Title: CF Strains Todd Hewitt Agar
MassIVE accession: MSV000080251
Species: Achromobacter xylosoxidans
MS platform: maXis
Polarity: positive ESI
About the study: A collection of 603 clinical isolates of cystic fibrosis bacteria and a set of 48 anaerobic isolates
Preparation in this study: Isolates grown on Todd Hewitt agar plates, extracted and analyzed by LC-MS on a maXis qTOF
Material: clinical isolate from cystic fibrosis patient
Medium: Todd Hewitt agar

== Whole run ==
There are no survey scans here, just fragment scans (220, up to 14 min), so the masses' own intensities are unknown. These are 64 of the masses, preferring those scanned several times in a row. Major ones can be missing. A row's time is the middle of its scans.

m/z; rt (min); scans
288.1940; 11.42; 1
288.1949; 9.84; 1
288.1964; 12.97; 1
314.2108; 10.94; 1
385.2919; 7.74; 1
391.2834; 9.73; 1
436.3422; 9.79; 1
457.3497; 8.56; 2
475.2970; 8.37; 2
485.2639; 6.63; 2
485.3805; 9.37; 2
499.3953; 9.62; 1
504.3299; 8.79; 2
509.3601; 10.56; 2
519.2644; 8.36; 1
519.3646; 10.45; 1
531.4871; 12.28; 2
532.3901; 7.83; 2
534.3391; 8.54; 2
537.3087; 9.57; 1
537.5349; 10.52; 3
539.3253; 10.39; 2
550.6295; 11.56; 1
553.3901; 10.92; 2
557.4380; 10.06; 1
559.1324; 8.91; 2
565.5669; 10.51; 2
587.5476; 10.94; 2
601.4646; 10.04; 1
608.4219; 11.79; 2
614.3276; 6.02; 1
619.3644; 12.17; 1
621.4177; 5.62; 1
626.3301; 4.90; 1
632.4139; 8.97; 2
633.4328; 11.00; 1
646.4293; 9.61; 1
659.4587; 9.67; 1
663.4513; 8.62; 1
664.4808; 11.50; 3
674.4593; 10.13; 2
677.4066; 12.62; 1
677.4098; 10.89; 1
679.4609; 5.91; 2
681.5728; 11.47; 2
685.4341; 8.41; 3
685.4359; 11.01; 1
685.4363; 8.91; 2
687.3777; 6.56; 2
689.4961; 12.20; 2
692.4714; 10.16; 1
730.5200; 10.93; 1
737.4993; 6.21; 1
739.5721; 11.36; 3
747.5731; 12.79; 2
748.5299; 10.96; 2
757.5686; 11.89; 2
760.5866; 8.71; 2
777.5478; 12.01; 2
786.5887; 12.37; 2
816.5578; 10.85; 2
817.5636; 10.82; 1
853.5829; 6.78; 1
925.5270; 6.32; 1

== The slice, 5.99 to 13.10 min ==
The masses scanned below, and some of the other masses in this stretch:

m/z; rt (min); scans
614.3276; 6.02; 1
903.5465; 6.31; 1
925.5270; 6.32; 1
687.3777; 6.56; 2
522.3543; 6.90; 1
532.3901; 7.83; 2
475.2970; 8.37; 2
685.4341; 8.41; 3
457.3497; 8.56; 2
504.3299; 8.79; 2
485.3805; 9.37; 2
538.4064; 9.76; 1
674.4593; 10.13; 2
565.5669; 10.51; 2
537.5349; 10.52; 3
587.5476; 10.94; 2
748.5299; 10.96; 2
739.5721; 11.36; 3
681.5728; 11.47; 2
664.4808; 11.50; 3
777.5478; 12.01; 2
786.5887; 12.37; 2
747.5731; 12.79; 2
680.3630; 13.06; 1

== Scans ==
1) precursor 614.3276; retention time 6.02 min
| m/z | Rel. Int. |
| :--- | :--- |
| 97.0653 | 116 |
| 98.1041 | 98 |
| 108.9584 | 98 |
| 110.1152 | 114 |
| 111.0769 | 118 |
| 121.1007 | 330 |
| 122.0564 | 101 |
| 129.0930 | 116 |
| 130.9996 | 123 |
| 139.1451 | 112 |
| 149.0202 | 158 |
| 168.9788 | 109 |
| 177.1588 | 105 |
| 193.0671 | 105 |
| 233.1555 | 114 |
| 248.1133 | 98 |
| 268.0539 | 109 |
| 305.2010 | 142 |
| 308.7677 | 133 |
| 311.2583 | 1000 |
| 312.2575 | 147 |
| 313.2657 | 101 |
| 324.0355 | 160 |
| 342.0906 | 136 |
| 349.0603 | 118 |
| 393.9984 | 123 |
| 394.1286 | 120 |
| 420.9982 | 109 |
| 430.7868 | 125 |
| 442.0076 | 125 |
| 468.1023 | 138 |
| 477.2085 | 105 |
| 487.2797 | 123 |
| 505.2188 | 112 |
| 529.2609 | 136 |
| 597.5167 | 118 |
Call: Low-mass fragments fit 121.1007 C9H13+, 97.0653 C6H9O+. No confident formula. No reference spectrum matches.

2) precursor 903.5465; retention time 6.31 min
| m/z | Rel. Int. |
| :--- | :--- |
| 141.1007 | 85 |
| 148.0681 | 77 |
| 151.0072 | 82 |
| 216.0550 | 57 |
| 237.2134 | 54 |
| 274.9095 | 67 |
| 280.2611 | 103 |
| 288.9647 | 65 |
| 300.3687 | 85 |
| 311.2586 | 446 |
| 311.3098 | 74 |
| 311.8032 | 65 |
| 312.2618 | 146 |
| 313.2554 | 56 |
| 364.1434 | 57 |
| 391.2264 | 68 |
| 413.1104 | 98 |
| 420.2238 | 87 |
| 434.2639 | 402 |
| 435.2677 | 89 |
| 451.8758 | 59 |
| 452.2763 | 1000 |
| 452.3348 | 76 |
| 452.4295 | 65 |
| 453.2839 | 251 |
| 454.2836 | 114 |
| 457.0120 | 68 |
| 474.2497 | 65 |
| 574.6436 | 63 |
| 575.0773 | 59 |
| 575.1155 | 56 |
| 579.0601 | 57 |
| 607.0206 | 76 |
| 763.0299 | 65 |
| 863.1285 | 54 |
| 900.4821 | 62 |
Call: Tentative composition C42H85N2O14P2+. A better scan would help confirm this.
Peaks: 452.3348: C26H46NO5+; 280.2611: C18H34NO+; 274.9095: C2HN2O10P2+; 141.1007: C7H13N2O+

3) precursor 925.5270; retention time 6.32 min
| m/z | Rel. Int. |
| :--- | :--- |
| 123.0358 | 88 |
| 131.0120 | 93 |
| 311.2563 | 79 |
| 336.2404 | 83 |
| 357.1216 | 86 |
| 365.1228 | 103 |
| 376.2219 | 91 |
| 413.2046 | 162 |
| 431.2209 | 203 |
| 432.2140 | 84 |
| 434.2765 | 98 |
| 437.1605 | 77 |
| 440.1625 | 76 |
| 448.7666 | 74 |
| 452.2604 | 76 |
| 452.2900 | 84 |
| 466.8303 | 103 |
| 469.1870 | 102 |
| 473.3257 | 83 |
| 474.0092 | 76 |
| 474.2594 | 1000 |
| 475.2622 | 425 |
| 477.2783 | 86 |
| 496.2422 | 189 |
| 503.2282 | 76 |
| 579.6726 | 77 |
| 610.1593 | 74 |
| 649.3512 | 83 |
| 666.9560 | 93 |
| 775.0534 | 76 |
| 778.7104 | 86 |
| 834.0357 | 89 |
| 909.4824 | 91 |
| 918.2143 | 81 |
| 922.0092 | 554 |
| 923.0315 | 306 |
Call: Tentatively the lipid LPE 16:1 (C21H42NO7P, [2M+Na]+). This ion alone may not settle the call.

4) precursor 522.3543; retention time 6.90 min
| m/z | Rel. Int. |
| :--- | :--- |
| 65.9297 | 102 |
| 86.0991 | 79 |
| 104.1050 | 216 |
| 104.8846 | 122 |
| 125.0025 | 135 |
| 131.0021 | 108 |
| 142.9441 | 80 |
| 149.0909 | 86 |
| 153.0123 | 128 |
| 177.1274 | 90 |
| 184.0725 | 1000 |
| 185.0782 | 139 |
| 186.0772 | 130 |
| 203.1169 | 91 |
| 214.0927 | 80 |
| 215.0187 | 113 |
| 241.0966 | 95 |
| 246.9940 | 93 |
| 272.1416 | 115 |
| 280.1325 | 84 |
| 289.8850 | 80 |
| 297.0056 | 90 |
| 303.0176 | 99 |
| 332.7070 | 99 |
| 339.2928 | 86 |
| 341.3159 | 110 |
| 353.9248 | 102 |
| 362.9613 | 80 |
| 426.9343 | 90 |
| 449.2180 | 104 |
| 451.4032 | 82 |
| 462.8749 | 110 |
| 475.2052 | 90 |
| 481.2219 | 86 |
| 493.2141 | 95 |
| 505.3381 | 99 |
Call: Ion formula C26H53NO7P+; adduct and structure open.

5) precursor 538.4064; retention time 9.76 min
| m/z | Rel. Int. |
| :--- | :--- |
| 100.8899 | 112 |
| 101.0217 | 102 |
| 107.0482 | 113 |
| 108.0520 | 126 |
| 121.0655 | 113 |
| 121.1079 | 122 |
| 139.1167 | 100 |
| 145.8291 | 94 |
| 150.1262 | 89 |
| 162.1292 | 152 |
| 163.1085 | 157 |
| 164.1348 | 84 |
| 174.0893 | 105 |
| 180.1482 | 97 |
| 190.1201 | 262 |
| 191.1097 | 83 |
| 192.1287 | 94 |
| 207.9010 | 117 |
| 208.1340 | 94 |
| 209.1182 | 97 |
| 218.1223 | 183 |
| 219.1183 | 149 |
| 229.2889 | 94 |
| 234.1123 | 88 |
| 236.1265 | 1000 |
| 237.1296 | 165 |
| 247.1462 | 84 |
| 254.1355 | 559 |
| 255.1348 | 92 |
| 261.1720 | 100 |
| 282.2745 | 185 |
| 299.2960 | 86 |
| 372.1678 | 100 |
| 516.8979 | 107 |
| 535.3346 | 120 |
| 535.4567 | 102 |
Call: Tentative composition C31H56NO6+. A better scan would help confirm this.

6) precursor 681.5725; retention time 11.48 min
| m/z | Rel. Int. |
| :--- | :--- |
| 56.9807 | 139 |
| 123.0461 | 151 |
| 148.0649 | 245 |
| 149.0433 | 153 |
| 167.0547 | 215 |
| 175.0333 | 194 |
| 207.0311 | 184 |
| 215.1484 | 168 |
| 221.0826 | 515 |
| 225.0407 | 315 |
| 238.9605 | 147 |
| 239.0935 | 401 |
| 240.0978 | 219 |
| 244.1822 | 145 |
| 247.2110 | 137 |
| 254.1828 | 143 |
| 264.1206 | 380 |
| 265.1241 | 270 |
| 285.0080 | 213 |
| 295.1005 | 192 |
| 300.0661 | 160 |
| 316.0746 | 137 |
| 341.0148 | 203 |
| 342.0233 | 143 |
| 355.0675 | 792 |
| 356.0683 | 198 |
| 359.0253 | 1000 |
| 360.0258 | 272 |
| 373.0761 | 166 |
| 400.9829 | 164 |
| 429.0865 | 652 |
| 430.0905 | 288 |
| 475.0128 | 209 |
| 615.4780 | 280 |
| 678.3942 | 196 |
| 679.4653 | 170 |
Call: Reads as siloxane background ion. A better scan would help confirm this.

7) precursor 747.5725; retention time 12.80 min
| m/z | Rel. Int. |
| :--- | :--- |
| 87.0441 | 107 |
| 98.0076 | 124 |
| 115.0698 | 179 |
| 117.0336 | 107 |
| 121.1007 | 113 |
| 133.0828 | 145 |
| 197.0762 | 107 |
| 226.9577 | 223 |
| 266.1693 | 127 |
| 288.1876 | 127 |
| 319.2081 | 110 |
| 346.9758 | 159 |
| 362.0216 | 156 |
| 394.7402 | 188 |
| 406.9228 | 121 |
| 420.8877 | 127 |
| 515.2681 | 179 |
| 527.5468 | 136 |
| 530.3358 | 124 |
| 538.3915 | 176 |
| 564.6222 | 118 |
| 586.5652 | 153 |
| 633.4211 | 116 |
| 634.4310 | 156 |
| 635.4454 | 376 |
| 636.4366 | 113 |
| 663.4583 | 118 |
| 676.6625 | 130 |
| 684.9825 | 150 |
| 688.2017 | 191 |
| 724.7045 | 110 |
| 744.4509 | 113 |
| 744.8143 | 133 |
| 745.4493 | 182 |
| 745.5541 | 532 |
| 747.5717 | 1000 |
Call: Low-mass fragments fit 121.1007 C9H13+, 87.0441 C4H7O2+. No confident formula. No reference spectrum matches.

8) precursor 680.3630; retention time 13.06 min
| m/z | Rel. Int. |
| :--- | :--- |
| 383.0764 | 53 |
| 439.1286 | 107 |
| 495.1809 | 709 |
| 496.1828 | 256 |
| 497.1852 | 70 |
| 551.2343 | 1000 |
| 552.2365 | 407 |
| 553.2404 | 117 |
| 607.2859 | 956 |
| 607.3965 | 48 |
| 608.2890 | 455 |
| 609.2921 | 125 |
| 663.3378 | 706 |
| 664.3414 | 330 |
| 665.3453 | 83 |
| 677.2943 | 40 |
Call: Neutral losses: NH3 to 663.3378. No confident formula. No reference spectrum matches.

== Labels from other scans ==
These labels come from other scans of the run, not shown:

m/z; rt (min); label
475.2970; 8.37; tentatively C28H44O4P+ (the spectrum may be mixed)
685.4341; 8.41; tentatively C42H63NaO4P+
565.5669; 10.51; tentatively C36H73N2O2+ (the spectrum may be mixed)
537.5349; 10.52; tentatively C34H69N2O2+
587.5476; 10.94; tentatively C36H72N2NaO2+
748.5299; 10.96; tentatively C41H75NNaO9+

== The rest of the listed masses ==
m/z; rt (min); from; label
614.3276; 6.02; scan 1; unlabelled
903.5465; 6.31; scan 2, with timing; probably [2M+H]+ of the molecule that gives 925.5270 (tentatively LPE 16:1)
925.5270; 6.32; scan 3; tentatively LPE 16:1, C21H42NO7P [2M+Na]+
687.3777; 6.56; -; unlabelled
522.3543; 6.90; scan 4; probably C26H53NO7P+
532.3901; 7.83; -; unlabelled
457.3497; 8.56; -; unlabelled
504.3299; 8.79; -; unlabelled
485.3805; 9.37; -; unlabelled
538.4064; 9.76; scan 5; tentatively C31H56NO6+
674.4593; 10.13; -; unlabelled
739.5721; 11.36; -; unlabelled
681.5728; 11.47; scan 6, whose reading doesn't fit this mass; unlabelled
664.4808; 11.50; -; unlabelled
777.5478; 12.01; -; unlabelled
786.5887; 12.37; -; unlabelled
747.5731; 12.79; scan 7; unlabelled
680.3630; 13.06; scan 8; unlabelled

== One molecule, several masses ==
- At 6.32 min, 2 masses probably come from one molecule, tentatively LPE 16:1 (C21H42NO7P): 925.5270 [2M+Na]+ and 903.5465 [2M+H]+.